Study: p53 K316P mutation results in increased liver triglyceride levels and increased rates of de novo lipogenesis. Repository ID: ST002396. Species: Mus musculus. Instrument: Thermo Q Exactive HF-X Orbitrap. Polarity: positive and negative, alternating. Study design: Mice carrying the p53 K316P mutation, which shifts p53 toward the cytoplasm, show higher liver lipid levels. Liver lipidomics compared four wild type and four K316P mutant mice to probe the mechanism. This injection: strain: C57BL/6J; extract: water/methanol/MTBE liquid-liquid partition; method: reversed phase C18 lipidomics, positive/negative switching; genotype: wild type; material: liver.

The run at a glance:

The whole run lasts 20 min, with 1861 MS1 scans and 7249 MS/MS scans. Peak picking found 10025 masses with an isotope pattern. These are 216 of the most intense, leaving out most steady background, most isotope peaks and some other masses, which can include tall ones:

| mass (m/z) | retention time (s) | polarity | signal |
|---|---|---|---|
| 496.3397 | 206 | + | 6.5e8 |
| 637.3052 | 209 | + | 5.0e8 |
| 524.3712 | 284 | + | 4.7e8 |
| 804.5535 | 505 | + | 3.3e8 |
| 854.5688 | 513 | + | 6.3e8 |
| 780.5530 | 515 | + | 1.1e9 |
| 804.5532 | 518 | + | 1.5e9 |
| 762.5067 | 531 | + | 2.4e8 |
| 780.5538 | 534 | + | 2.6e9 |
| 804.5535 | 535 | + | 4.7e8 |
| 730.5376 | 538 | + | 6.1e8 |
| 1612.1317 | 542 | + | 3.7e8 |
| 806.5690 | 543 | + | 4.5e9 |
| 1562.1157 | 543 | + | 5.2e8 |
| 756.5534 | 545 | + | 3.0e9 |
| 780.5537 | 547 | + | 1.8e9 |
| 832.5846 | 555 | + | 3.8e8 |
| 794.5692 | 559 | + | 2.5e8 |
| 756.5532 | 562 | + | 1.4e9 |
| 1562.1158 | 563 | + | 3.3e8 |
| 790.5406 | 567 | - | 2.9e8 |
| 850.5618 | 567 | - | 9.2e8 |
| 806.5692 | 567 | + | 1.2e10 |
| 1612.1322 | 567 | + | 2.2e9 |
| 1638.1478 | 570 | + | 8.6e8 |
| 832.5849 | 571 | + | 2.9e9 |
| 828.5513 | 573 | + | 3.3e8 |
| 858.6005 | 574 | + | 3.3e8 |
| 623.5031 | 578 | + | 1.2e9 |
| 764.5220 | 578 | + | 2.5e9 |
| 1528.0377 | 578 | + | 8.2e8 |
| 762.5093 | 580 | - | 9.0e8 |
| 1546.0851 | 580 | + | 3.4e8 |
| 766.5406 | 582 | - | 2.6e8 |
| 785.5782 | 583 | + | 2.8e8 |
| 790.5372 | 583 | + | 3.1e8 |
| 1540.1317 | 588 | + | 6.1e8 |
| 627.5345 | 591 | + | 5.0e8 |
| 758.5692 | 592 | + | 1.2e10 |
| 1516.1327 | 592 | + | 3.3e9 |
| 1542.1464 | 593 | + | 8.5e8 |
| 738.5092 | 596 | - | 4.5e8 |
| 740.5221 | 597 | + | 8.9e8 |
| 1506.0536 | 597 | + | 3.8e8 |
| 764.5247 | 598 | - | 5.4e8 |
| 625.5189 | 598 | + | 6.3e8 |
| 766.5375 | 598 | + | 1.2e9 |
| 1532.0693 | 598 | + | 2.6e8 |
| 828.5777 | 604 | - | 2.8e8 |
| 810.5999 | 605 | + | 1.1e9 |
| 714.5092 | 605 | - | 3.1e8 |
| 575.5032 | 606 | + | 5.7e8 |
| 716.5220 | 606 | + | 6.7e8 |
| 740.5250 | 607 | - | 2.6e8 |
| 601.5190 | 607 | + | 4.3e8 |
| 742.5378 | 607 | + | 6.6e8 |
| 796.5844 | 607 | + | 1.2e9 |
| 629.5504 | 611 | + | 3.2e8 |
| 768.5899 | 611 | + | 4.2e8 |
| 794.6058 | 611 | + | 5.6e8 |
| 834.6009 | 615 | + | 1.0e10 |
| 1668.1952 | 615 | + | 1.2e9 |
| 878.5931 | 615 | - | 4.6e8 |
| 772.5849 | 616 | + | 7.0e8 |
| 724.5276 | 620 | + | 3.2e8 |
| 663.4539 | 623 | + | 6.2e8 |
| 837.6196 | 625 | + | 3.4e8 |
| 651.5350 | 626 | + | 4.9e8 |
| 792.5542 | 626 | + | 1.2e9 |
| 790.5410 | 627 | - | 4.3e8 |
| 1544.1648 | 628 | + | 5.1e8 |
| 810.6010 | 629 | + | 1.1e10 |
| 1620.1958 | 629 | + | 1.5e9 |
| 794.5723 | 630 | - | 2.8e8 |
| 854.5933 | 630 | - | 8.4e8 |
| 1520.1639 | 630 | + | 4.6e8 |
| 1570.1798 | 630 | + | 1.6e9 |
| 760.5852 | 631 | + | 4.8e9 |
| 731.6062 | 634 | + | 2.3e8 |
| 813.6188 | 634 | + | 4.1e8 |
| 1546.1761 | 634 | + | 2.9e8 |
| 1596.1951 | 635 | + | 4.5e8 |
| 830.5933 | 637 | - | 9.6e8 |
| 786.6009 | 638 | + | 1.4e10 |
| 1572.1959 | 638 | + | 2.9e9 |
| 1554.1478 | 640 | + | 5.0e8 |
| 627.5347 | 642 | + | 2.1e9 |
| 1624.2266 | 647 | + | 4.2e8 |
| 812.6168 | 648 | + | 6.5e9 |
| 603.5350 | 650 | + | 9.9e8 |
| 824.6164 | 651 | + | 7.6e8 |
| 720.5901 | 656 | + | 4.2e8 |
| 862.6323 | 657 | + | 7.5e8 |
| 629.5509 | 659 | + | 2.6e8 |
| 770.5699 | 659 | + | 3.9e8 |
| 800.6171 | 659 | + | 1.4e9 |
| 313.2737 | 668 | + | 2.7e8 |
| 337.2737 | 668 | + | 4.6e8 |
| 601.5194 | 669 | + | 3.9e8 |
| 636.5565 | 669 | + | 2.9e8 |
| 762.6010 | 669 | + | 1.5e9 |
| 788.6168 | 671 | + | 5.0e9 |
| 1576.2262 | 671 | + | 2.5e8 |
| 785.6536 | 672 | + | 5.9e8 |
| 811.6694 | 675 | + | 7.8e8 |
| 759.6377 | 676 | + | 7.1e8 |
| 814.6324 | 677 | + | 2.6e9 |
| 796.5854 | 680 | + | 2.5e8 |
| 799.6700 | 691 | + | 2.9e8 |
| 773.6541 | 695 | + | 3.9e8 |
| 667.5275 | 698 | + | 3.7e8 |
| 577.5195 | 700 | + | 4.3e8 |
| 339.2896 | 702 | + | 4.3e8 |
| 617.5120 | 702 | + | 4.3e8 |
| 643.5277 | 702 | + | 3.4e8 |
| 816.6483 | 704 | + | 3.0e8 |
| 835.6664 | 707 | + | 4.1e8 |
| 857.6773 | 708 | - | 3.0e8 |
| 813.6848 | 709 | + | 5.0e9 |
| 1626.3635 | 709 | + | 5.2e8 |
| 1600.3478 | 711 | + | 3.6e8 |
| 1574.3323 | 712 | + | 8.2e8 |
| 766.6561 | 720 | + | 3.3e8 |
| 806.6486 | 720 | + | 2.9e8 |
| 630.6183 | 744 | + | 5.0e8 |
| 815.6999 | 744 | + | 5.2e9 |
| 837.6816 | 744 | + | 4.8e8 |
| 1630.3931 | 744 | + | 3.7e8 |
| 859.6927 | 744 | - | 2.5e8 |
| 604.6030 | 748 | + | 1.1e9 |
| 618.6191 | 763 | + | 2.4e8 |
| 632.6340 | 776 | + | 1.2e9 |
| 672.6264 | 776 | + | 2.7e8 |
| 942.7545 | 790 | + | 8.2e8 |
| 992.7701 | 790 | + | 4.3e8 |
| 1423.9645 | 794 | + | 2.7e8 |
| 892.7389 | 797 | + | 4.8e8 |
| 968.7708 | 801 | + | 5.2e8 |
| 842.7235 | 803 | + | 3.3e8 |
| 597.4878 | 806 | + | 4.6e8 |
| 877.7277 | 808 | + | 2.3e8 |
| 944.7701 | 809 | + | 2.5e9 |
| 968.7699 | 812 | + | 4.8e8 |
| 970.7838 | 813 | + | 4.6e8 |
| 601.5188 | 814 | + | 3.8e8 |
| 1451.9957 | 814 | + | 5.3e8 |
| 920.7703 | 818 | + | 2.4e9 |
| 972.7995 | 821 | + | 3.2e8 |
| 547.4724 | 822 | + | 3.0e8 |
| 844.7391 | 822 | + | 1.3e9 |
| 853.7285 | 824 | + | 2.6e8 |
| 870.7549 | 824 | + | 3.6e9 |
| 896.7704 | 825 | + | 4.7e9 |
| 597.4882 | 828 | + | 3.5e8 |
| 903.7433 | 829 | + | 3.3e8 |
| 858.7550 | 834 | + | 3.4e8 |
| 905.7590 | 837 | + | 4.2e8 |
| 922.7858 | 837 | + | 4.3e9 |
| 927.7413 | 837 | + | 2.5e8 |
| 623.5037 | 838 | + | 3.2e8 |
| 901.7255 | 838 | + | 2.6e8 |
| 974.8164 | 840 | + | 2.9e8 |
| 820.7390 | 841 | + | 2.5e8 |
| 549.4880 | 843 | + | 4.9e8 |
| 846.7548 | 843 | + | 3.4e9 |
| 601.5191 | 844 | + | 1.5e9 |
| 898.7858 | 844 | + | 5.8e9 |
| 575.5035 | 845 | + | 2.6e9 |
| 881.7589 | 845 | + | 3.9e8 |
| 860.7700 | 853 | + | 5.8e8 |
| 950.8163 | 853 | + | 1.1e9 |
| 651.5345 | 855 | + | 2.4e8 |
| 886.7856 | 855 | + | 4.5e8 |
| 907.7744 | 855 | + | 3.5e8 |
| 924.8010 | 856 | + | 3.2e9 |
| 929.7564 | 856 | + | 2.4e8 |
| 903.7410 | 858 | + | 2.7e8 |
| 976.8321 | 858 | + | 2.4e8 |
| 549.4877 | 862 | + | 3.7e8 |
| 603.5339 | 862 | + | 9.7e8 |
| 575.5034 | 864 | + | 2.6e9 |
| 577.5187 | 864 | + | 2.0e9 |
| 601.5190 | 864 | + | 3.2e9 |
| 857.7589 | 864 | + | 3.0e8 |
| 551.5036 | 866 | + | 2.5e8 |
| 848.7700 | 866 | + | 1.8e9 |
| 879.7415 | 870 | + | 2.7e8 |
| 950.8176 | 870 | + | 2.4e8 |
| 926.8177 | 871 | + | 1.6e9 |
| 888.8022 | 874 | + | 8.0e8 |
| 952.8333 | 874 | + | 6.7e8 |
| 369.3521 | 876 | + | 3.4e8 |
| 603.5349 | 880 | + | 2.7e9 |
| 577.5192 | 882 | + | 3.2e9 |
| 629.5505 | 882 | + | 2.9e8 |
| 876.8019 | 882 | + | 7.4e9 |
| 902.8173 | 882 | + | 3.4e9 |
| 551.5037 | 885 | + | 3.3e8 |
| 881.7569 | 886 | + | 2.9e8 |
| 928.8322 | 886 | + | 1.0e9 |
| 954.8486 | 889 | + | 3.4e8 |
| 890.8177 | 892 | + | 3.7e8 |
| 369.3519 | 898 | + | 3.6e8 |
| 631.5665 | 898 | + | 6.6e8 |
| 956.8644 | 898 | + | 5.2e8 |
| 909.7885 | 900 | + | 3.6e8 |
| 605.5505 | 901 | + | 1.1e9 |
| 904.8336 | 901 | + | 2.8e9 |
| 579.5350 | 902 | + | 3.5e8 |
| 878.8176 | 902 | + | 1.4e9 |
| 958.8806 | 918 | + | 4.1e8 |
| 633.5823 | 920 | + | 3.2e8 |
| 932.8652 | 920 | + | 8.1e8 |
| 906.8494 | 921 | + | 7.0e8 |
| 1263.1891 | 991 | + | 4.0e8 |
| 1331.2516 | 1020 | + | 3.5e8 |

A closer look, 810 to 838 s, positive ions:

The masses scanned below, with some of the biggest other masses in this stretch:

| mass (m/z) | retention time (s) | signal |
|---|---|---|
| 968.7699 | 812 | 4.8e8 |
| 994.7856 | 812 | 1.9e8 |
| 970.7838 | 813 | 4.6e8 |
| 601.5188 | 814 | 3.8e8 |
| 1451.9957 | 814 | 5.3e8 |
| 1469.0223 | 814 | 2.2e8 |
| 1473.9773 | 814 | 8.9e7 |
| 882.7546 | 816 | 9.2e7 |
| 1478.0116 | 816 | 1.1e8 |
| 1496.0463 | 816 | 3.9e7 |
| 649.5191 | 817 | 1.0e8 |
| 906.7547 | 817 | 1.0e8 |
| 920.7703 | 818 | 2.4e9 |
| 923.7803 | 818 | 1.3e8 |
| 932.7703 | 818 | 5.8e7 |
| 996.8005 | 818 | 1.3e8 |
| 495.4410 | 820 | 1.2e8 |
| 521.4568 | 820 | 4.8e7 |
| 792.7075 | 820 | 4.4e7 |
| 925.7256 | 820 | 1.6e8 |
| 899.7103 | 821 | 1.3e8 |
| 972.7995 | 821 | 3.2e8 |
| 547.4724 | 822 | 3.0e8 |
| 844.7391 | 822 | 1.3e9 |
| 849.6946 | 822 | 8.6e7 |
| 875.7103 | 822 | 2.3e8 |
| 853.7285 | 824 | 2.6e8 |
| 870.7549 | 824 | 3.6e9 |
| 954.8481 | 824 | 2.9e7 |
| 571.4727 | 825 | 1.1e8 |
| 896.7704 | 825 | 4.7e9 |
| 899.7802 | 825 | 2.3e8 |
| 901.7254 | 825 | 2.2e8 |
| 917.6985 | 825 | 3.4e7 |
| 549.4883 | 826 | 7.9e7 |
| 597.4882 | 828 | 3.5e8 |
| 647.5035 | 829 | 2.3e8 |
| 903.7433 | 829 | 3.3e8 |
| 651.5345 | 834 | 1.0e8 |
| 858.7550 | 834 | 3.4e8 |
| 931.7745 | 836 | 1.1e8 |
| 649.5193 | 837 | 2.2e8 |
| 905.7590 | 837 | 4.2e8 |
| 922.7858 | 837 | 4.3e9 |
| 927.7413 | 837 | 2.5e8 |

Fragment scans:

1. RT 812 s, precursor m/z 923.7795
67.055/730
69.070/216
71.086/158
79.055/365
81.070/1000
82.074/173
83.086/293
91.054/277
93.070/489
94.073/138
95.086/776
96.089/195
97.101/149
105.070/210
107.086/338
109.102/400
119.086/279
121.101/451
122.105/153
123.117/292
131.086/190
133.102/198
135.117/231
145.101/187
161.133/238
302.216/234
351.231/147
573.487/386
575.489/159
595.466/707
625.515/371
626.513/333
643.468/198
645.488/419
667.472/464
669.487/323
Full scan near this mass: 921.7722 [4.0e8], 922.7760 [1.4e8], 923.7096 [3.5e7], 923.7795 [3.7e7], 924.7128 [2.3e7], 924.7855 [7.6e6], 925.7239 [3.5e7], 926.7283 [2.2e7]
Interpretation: Composition C58H103N2O6+; not identified further. This ion alone may not settle the call. Estimated probability 0.97.
Annotated peaks: m/z 669.487 C40H65N2O6+ | m/z 645.488 C38H65N2O6+ | m/z 643.468 C38H63N2O6+ | m/z 625.515 C36H69N2O6+ | m/z 573.487 C32H65N2O6+ | m/z 161.133 C12H17+ | m/z 145.101 C11H13+ | m/z 135.117 C10H15+ | m/z 133.102 C10H13+ | m/z 131.086 C10H11+ | m/z 123.117 C9H15+ | m/z 121.101 C9H13+ | m/z 119.086 C9H11+ | m/z 109.102 C8H13+ | m/z 107.086 C8H11+ | m/z 105.070 C8H9+ | m/z 97.101 C7H13+ | m/z 95.086 C7H11+ | m/z 93.070 C7H9+ | m/z 91.054 C7H7+ | m/z 83.086 C6H11+ | m/z 81.070 C6H9+ | m/z 79.055 C6H7+ | m/z 71.086 C5H11+ | m/z 69.070 C5H9+ | m/z 67.055 C5H7+

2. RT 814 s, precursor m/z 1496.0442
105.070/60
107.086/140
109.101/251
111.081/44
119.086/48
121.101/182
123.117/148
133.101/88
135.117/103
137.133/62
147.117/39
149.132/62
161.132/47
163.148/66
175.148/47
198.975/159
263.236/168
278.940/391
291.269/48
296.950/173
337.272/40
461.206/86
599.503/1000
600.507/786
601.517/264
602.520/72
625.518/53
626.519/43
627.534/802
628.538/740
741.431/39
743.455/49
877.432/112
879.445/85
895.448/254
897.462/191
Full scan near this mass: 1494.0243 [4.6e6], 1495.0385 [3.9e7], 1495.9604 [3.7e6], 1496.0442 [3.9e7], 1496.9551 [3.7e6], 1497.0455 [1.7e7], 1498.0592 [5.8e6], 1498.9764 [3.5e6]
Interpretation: Ion formula probably C83H150NO17P2+. What was isolated is the M+1 isotope of that ion.

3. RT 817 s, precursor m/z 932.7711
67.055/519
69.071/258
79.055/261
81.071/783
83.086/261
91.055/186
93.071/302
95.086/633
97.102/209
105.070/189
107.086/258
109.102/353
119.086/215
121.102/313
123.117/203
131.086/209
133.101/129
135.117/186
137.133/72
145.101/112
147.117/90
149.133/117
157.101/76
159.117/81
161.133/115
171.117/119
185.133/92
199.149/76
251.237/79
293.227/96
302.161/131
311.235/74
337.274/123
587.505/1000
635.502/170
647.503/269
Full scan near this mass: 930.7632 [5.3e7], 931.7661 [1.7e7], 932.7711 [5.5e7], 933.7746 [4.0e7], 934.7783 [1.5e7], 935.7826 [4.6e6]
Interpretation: [M+NH4]+ of TG 57:9, C60H98O6 (rule-based lipid annotation). Sum composition; the individual chains are not resolved.
Annotated peaks: m/z 647.503 C43H67O4+ | m/z 587.505 C38H67O4+ | m/z 337.274 C21H37O3+ | m/z 302.161 C14H24NO6+ | m/z 293.227 C22H29+ | m/z 251.237 C17H31O+ | m/z 199.149 C15H19+ | m/z 185.133 C14H17+ | m/z 171.117 C13H15+ | m/z 161.133 C12H17+ | m/z 159.117 C12H15+ | m/z 157.101 C12H13+ | m/z 149.133 C11H17+ | m/z 147.117 C11H15+ | m/z 145.101 C11H13+ | m/z 137.133 C10H17+ | m/z 135.117 C10H15+ | m/z 133.101 C10H13+ | m/z 131.086 C10H11+ | m/z 123.117 C9H15+ | m/z 121.102 C9H13+ | m/z 119.086 C9H11+ | m/z 109.102 C8H13+ | m/z 107.086 C8H11+ | m/z 105.070 C8H9+ | m/z 97.102 C7H13+ | m/z 95.086 C7H11+ | m/z 93.071 C7H9+ | m/z 91.055 C7H7+ | m/z 83.086 C6H11+ | m/z 81.071 C6H9+ | m/z 79.055 C6H7+ | m/z 69.071 C5H9+ | m/z 67.055 C5H7+

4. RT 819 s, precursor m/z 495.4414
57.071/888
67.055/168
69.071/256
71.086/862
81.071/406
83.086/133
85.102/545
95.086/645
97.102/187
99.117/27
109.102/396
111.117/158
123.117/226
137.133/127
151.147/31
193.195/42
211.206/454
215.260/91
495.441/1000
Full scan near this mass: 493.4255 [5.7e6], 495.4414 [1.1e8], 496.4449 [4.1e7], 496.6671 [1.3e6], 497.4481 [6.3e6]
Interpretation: Composition C31H59O4+; not identified further. Estimated probability 1.00. Likely class: Glycerolipids.
Annotated peaks: m/z 495.441 precursor | m/z 211.206 C14H27O+ | m/z 193.195 C14H25+ | m/z 137.133 C10H17+ | m/z 123.117 C9H15+ | m/z 111.117 C8H15+ | m/z 109.102 C8H13+ | m/z 97.102 C7H13+ | m/z 95.086 C7H11+ | m/z 85.102 C6H13+ | m/z 83.086 C6H11+ | m/z 81.071 C6H9+ | m/z 71.086 C5H11+ | m/z 69.071 C5H9+ | m/z 67.055 C5H7+ | m/z 57.071 C4H9+

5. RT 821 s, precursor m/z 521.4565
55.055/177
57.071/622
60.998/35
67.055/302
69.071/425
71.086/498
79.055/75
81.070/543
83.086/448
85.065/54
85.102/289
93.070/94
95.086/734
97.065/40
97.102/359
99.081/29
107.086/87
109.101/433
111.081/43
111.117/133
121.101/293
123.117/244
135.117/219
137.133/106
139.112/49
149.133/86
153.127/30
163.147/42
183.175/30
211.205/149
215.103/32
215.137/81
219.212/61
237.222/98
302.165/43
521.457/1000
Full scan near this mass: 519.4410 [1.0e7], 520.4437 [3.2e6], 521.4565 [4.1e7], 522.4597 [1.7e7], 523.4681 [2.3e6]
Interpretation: Composition C33H61O4+; not identified further. Estimated probability 0.99. Likely class: Glycerolipids.
Annotated peaks: m/z 521.457 precursor | m/z 237.222 C16H29O+ | m/z 219.212 C16H27+ | m/z 183.175 C12H23O+ | m/z 153.127 C10H17O+ | m/z 149.133 C11H17+ | m/z 139.112 C9H15O+ | m/z 137.133 C10H17+ | m/z 135.117 C10H15+ | m/z 123.117 C9H15+ | m/z 121.101 C9H13+ | m/z 111.117 C8H15+ | m/z 111.081 C7H11O+ | m/z 109.101 C8H13+ | m/z 107.086 C8H11+ | m/z 97.102 C7H13+ | m/z 97.065 C6H9O+ | m/z 95.086 C7H11+ | m/z 93.070 C7H9+ | m/z 85.102 C6H13+ | m/z 85.065 C5H9O+ | m/z 83.086 C6H11+ | m/z 81.070 C6H9+ | m/z 79.055 C6H7+ | m/z 71.086 C5H11+ | m/z 69.071 C5H9+ | m/z 67.055 C5H7+ | m/z 57.071 C4H9+ | m/z 55.055 C4H7+

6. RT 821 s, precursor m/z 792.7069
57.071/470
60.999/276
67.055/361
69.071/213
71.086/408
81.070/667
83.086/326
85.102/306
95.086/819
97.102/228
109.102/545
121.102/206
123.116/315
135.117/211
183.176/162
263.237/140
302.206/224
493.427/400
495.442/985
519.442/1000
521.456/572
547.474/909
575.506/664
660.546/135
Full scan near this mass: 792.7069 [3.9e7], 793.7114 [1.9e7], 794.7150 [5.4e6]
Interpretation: triacylglycerol; TG 46:2; C49H90O6; [M+NH4]+. Only the total of carbons and double bonds is known.
Annotated peaks: m/z 575.506 C37H67O4+ | m/z 547.474 C35H63O4+ | m/z 519.442 C33H59O4+ | m/z 495.442 C31H59O4+ | m/z 493.427 C31H57O4+ | m/z 183.176 C12H23O+ | m/z 135.117 C10H15+ | m/z 123.116 C9H15+ | m/z 121.102 C9H13+ | m/z 109.102 C8H13+ | m/z 97.102 C7H13+ | m/z 95.086 C7H11+ | m/z 85.102 C6H13+ | m/z 83.086 C6H11+ | m/z 81.070 C6H9+ | m/z 71.086 C5H11+ | m/z 69.071 C5H9+ | m/z 67.055 C5H7+ | m/z 57.071 C4H9+

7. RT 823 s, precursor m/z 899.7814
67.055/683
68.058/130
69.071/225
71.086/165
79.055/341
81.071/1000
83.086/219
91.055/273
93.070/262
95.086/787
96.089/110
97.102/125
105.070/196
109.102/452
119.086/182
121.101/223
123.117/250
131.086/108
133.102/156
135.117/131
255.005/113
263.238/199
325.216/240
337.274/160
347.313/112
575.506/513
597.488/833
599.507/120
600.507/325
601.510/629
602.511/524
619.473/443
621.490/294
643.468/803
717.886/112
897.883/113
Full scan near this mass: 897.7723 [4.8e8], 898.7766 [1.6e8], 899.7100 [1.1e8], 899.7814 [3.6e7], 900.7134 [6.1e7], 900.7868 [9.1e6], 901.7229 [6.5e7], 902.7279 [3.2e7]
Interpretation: Composition C56H103N2O6+; not identified further. This ion alone may not settle the call. Estimated probability 0.96.
Annotated peaks: m/z 601.510 C38H67NO4+• | m/z 599.507 C39H67O4+ | m/z 597.488 C39H65O4+ | m/z 575.506 C37H67O4+ | m/z 337.274 C21H37O3+ | m/z 325.216 C22H29O2+ | m/z 263.238 C18H31O+ | m/z 135.117 C10H15+ | m/z 133.102 C10H13+ | m/z 131.086 C10H11+ | m/z 123.117 C9H15+ | m/z 121.101 C9H13+ | m/z 119.086 C9H11+ | m/z 109.102 C8H13+ | m/z 105.070 C8H9+ | m/z 97.102 C7H13+ | m/z 95.086 C7H11+ | m/z 93.070 C7H9+ | m/z 91.055 C7H7+ | m/z 83.086 C6H11+ | m/z 81.071 C6H9+ | m/z 79.055 C6H7+ | m/z 71.086 C5H11+ | m/z 69.071 C5H9+ | m/z 67.055 C5H7+

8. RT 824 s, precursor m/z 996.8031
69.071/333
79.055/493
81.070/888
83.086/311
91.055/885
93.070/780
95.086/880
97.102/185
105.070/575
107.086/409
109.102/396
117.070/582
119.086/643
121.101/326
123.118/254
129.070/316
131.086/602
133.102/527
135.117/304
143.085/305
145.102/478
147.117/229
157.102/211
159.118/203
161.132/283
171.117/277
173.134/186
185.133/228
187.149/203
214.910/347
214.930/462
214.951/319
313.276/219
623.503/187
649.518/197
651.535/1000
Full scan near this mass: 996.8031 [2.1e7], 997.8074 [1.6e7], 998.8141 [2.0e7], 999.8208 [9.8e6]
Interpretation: Ion formula probably C65H106NO6+.
Annotated peaks: m/z 651.535 C43H71O4+ | m/z 313.276 C19H37O3+ | m/z 187.149 C14H19+ | m/z 185.133 C14H17+ | m/z 173.134 C13H17+ | m/z 171.117 C13H15+ | m/z 161.132 C12H17+ | m/z 159.118 C12H15+ | m/z 157.102 C12H13+ | m/z 147.117 C11H15+ | m/z 145.102 C11H13+ | m/z 143.085 C11H11+ | m/z 135.117 C10H15+ | m/z 133.102 C10H13+ | m/z 131.086 C10H11+ | m/z 129.070 C10H9+ | m/z 123.118 C9H15+ | m/z 121.101 C9H13+ | m/z 119.086 C9H11+ | m/z 117.070 C9H9+ | m/z 109.102 C8H13+ | m/z 107.086 C8H11+ | m/z 105.070 C8H9+ | m/z 97.102 C7H13+ | m/z 95.086 C7H11+ | m/z 93.070 C7H9+ | m/z 91.055 C7H7+ | m/z 83.086 C6H11+ | m/z 81.070 C6H9+ | m/z 79.055 C6H7+ | m/z 69.071 C5H9+

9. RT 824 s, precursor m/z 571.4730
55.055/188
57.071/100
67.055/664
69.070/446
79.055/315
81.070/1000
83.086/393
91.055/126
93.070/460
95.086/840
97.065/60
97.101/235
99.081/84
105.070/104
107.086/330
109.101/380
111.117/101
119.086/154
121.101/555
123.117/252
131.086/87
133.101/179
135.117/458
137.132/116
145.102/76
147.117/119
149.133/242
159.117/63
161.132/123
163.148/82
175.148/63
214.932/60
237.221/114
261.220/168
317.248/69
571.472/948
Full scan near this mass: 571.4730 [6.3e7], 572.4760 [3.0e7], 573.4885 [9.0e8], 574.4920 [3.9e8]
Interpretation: Composition C37H63O4+; not identified further. Estimated probability 0.93. Likely class: Glycerolipids.
Annotated peaks: m/z 571.472 precursor | m/z 317.248 C21H33O2+ | m/z 175.148 C13H19+ | m/z 163.148 C12H19+ | m/z 161.132 C12H17+ | m/z 159.117 C12H15+ | m/z 149.133 C11H17+ | m/z 147.117 C11H15+ | m/z 145.102 C11H13+ | m/z 137.132 C10H17+ | m/z 135.117 C10H15+ | m/z 133.101 C10H13+ | m/z 131.086 C10H11+ | m/z 123.117 C9H15+ | m/z 121.101 C9H13+ | m/z 119.086 C9H11+ | m/z 111.117 C8H15+ | m/z 109.101 C8H13+ | m/z 107.086 C8H11+ | m/z 105.070 C8H9+ | m/z 99.081 C6H11O+ | m/z 97.101 C7H13+ | m/z 97.065 C6H9O+ | m/z 95.086 C7H11+ | m/z 93.070 C7H9+ | m/z 91.055 C7H7+ | m/z 83.086 C6H11+ | m/z 81.070 C6H9+ | m/z 79.055 C6H7+ | m/z 69.070 C5H9+ | m/z 67.055 C5H7+ | m/z 57.071 C4H9+ | m/z 55.055 C4H7+

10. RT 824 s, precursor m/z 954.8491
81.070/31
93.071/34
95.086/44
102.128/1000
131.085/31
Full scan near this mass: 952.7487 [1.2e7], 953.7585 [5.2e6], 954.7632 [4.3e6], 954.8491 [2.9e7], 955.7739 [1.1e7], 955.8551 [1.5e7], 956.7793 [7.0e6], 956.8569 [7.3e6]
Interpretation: Ion formula probably C61H112NO6+. Estimated probability 0.77.
Annotated peaks: m/z 95.086 C7H11+

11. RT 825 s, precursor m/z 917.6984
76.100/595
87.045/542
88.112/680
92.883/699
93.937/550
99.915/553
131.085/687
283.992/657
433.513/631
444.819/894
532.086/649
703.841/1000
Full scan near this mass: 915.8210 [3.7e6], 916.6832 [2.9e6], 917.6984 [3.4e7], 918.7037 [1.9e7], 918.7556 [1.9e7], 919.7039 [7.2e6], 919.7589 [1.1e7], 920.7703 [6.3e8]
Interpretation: Composition C57H98KO6+; not identified further. This ion alone may not settle the call. Some main peaks are unassigned, so the spectrum may be mixed.

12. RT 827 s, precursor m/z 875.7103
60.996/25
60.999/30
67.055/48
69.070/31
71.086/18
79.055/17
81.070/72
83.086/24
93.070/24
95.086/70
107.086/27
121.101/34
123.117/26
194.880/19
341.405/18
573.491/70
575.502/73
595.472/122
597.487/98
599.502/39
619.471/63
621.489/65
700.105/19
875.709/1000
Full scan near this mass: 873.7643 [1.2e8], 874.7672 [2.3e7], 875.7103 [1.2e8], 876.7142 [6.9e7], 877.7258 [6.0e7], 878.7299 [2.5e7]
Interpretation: Ion C55H96NaO6+, likely [M+Na]+ of C55H96O6; structure open. Estimated probability 0.93. Likely class: Glycerolipids.
Annotated peaks: m/z 875.709 precursor | m/z 619.471 C39H64NaO4+ | m/z 599.502 C37H68NaO4+ | m/z 597.487 C37H66NaO4+ | m/z 575.502 C35H68NaO4+ | m/z 573.491 C37H65O4+ | m/z 123.117 C9H15+ | m/z 121.101 C9H13+ | m/z 107.086 C8H11+ | m/z 95.086 C7H11+ | m/z 93.070 C7H9+ | m/z 83.086 C6H11+ | m/z 81.070 C6H9+ | m/z 79.055 C6H7+ | m/z 71.086 C5H11+ | m/z 69.070 C5H9+ | m/z 67.055 C5H7+

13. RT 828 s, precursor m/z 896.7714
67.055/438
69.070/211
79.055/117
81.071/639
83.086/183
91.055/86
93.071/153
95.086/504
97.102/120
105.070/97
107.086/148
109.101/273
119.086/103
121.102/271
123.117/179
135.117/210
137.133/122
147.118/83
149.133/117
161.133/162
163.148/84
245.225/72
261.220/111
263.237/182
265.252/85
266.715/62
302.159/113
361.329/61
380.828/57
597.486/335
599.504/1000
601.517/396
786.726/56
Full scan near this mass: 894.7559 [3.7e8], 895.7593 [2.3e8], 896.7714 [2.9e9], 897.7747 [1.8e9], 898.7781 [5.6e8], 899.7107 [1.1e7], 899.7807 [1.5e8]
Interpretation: Elutes with scan 11, and together they fit one molecule, C57H98O6, as [M+K]+ there and [M+NH4]+ here. triacylglycerol; TG 54:6; C57H98O6; [M+NH4]+. Only the total of carbons and double bonds is known.
Annotated peaks: m/z 599.504 C39H67O4+ | m/z 302.159 C14H24NO6+ | m/z 263.237 C18H31O+ | m/z 163.148 C12H19+ | m/z 161.133 C12H17+ | m/z 149.133 C11H17+ | m/z 147.118 C11H15+ | m/z 137.133 C10H17+ | m/z 135.117 C10H15+ | m/z 123.117 C9H15+ | m/z 121.102 C9H13+ | m/z 119.086 C9H11+ | m/z 109.101 C8H13+ | m/z 107.086 C8H11+ | m/z 105.070 C8H9+ | m/z 97.102 C7H13+ | m/z 95.086 C7H11+ | m/z 93.071 C7H9+ | m/z 91.055 C7H7+ | m/z 83.086 C6H11+ | m/z 81.071 C6H9+ | m/z 79.055 C6H7+ | m/z 69.070 C5H9+ | m/z 67.055 C5H7+

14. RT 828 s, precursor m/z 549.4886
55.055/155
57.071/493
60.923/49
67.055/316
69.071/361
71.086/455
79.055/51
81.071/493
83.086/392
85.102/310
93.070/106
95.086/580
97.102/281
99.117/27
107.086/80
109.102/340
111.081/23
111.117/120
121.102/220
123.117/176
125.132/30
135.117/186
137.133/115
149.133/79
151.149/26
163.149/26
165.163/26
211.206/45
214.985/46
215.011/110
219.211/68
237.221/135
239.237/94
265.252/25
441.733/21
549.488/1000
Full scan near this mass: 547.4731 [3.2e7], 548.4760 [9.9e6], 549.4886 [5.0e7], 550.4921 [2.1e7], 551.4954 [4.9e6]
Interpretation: Composition C35H65O4+; not identified further. Estimated probability 1.00. Likely class: Glycerolipids.
Annotated peaks: m/z 549.488 precursor | m/z 239.237 C16H31O+ | m/z 237.221 C16H29O+ | m/z 219.211 C16H27+ | m/z 211.206 C14H27O+ | m/z 165.163 C12H21+ | m/z 163.149 C12H19+ | m/z 151.149 C11H19+ | m/z 149.133 C11H17+ | m/z 137.133 C10H17+ | m/z 135.117 C10H15+ | m/z 125.132 C9H17+ | m/z 123.117 C9H15+ | m/z 121.102 C9H13+ | m/z 111.117 C8H15+ | m/z 111.081 C7H11O+ | m/z 109.102 C8H13+ | m/z 107.086 C8H11+ | m/z 99.117 C7H15+ | m/z 97.102 C7H13+ | m/z 95.086 C7H11+ | m/z 93.070 C7H9+ | m/z 85.102 C6H13+ | m/z 83.086 C6H11+ | m/z 81.071 C6H9+ | m/z 79.055 C6H7+ | m/z 71.086 C5H11+ | m/z 69.071 C5H9+ | m/z 67.055 C5H7+ | m/z 57.071 C4H9+ | m/z 55.055 C4H7+

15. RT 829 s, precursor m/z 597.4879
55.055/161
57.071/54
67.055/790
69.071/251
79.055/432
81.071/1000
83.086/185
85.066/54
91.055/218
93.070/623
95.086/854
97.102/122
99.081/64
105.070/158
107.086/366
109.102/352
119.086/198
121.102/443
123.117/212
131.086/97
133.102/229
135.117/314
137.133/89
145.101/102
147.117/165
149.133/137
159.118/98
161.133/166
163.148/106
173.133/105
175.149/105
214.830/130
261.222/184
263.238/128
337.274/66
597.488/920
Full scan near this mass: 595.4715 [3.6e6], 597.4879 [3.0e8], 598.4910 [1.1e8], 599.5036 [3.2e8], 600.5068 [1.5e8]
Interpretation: Composition C39H65O4+; not identified further. Estimated probability 1.00. Likely class: Glycerolipids.
Annotated peaks: m/z 597.488 precursor | m/z 337.274 C21H37O3+ | m/z 263.238 C18H31O+ | m/z 261.222 C18H29O+ | m/z 175.149 C13H19+ | m/z 173.133 C13H17+ | m/z 163.148 C12H19+ | m/z 161.133 C12H17+ | m/z 159.118 C12H15+ | m/z 149.133 C11H17+ | m/z 147.117 C11H15+ | m/z 145.101 C11H13+ | m/z 137.133 C10H17+ | m/z 135.117 C10H15+ | m/z 133.102 C10H13+ | m/z 131.086 C10H11+ | m/z 123.117 C9H15+ | m/z 121.102 C9H13+ | m/z 119.086 C9H11+ | m/z 109.102 C8H13+ | m/z 107.086 C8H11+ | m/z 105.070 C8H9+ | m/z 99.081 C6H11O+ | m/z 97.102 C7H13+ | m/z 95.086 C7H11+ | m/z 93.070 C7H9+ | m/z 91.055 C7H7+ | m/z 85.066 C5H9O+ | m/z 83.086 C6H11+ | m/z 81.071 C6H9+ | m/z 79.055 C6H7+ | m/z 69.071 C5H9+ | m/z 67.055 C5H7+ | m/z 57.071 C4H9+ | m/z 55.055 C4H7+

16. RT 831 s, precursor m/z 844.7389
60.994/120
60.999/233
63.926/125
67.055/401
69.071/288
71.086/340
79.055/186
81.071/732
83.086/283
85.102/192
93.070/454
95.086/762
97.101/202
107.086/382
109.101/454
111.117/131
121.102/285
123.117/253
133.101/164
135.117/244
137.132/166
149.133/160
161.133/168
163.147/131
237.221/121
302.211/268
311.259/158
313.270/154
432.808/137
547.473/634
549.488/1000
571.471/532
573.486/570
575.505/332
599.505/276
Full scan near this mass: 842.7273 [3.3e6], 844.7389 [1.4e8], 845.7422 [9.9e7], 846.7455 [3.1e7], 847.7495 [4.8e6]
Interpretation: Level 3: TG 50:4 | C53H94O6 | [M+NH4]+. Only the total of carbons and double bonds is known.
Annotated peaks: m/z 599.505 C39H67O4+ | m/z 575.505 C37H67O4+ | m/z 549.488 C35H65O4+ | m/z 547.473 C35H63O4+ | m/z 311.259 C19H35O3+ | m/z 161.133 C12H17+ | m/z 149.133 C11H17+ | m/z 135.117 C10H15+ | m/z 133.101 C10H13+ | m/z 123.117 C9H15+ | m/z 121.102 C9H13+ | m/z 111.117 C8H15+ | m/z 109.101 C8H13+ | m/z 107.086 C8H11+ | m/z 97.101 C7H13+ | m/z 95.086 C7H11+ | m/z 93.070 C7H9+ | m/z 85.102 C6H13+ | m/z 83.086 C6H11+ | m/z 81.071 C6H9+ | m/z 79.055 C6H7+ | m/z 71.086 C5H11+ | m/z 69.071 C5H9+ | m/z 67.055 C5H7+

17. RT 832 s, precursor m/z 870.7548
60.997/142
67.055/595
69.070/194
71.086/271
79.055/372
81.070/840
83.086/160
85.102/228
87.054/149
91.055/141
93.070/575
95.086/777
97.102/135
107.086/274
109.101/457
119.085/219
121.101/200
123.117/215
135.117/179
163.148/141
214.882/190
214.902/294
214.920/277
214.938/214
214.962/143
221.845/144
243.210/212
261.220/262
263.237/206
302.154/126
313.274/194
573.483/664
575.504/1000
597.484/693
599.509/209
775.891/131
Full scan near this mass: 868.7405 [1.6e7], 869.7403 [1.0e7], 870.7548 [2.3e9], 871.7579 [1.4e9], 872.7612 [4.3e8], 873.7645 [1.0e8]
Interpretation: Elutes with scan 12, and the two masses fit one molecule, C55H96O6, as [M+Na]+ there and [M+NH4]+ here. The ion is then C55H100NO6+.
Annotated peaks: m/z 575.504 C37H67O4+ | m/z 313.274 C19H37O3+ | m/z 302.154 C18H22O4+• | m/z 263.237 C18H31O+ | m/z 163.148 C12H19+ | m/z 135.117 C10H15+ | m/z 123.117 C9H15+ | m/z 121.101 C9H13+ | m/z 119.085 C9H11+ | m/z 109.101 C8H13+ | m/z 107.086 C8H11+ | m/z 97.102 C7H13+ | m/z 95.086 C7H11+ | m/z 93.070 C7H9+ | m/z 91.055 C7H7+ | m/z 85.102 C6H13+ | m/z 83.086 C6H11+ | m/z 81.070 C6H9+ | m/z 79.055 C6H7+ | m/z 71.086 C5H11+ | m/z 69.070 C5H9+ | m/z 67.055 C5H7+

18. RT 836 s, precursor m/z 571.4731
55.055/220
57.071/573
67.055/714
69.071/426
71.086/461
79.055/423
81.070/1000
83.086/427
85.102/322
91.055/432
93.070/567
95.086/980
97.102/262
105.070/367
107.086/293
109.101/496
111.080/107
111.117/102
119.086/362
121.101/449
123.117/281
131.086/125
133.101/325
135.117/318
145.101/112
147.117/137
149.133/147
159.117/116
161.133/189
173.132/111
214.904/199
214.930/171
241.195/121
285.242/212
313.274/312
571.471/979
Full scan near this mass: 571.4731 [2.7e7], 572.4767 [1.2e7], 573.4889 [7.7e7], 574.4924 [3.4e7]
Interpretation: Composition C37H63O4+; not identified further. Estimated probability 0.99. Likely class: Glycerolipids.
Annotated peaks: m/z 571.471 precursor | m/z 313.274 C19H37O3+ | m/z 285.242 C17H33O3+ | m/z 241.195 C18H25+ | m/z 173.132 C13H17+ | m/z 161.133 C12H17+ | m/z 159.117 C12H15+ | m/z 149.133 C11H17+ | m/z 147.117 C11H15+ | m/z 135.117 C10H15+ | m/z 133.101 C10H13+ | m/z 131.086 C10H11+ | m/z 123.117 C9H15+ | m/z 121.101 C9H13+ | m/z 119.086 C9H11+ | m/z 111.117 C8H15+ | m/z 111.080 C7H11O+ | m/z 109.101 C8H13+ | m/z 107.086 C8H11+ | m/z 105.070 C8H9+ | m/z 97.102 C7H13+ | m/z 95.086 C7H11+ | m/z 93.070 C7H9+ | m/z 91.055 C7H7+ | m/z 85.102 C6H13+ | m/z 83.086 C6H11+ | m/z 81.070 C6H9+ | m/z 79.055 C6H7+ | m/z 71.086 C5H11+ | m/z 69.071 C5H9+ | m/z 67.055 C5H7+ | m/z 57.071 C4H9+ | m/z 55.055 C4H7+

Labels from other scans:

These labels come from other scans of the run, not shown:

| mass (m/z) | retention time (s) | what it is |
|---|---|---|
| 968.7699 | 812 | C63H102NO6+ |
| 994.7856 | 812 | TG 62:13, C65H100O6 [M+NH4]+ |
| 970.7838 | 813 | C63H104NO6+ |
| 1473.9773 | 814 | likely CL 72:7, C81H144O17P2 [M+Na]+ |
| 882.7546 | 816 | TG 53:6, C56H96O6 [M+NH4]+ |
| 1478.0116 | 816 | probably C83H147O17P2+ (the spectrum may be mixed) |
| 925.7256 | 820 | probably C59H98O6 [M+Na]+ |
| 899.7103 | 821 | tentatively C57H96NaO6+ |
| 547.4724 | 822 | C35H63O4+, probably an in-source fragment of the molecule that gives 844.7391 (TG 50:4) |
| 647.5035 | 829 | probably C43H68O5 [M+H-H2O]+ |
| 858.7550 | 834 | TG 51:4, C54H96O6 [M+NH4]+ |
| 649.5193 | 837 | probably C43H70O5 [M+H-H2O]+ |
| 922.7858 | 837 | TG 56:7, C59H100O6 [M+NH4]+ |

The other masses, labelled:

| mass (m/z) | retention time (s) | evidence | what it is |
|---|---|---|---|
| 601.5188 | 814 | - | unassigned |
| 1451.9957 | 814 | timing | probably [M+H]+ of the molecule that gives 1473.9773 (likely CL 72:7) |
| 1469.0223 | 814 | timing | probably [M+NH4]+ of the molecule that gives 1473.9773 (likely CL 72:7) |
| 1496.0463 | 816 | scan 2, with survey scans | probably an isotope peak of 1495.0389 |
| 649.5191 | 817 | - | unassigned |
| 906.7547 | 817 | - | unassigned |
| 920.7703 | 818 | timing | probably [M+NH4]+ of the molecule that gives 925.7256 (C59H98O6) |
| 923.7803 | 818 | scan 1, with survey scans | probably an isotope peak of 920.7703, and not the ion that its scan alone suggests |
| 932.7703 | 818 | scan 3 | TG 57:9, C60H98O6 [M+NH4]+ |
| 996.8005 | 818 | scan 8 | tentatively C65H106NO6+ |
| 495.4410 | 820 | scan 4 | C31H59O4+ |
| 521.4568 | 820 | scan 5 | C33H61O4+ |
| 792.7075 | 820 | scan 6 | TG 46:2, C49H90O6 [M+NH4]+ |
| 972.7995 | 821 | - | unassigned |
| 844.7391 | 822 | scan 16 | TG 50:4, C53H94O6 [M+NH4]+ |
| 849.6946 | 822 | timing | probably [M+Na]+ of the molecule that gives 844.7391 (TG 50:4) |
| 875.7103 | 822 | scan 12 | probably C55H96O6 [M+Na]+ |
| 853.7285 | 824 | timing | probably [M+H]+ of the molecule that gives 875.7103 (C55H96O6) |
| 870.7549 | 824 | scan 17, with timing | probably [M+NH4]+ of the molecule that gives 875.7103 (C55H96O6) |
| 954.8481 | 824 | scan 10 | tentatively C61H112NO6+ |
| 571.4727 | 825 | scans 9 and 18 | C37H63O4+ |
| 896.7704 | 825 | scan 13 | TG 54:6, C57H98O6 [M+NH4]+ |
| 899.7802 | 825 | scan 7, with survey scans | probably an isotope peak of 896.7704, and not the ion that its scan alone suggests |
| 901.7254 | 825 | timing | probably [M+Na]+ of the molecule that gives 896.7704 (TG 54:6) |
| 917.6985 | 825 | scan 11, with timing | probably [M+K]+ of the molecule that gives 896.7704 (TG 54:6) |
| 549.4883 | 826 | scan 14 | C35H65O4+ |
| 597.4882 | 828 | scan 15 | C39H65O4+ |
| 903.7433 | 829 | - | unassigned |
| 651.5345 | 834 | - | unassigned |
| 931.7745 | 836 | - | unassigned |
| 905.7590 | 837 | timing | probably [M+H]+ of the molecule that gives 922.7858 (TG 56:7) |
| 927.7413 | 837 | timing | probably [M+Na]+ of the molecule that gives 922.7858 (TG 56:7) |

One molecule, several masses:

- At 814 s, 3 masses probably come from one molecule, likely CL 72:7 (C81H144O17P2): 1473.9773 [M+Na]+, 1451.9957 [M+H]+ and 1469.0223 [M+NH4]+.
- At 820 s, 2 masses probably come from one molecule, C59H98O6: 925.7256 [M+Na]+ and 920.7703 [M+NH4]+.
- At 822 s, 3 masses probably come from one molecule, TG 50:4 (C53H94O6): 844.7391 [M+NH4]+, 849.6946 [M+Na]+ and 547.4724 fragment.
- At 822 s, 3 masses probably come from one molecule, C55H96O6: 875.7103 [M+Na]+, 853.7285 [M+H]+ and 870.7549 [M+NH4]+.
- At 825 s, 3 masses probably come from one molecule, TG 54:6 (C57H98O6): 896.7704 [M+NH4]+, 901.7254 [M+Na]+ and 917.6985 [M+K]+.
- At 837 s, 3 masses probably come from one molecule, TG 56:7 (C59H100O6): 922.7858 [M+NH4]+, 905.7590 [M+H]+ and 927.7413 [M+Na]+.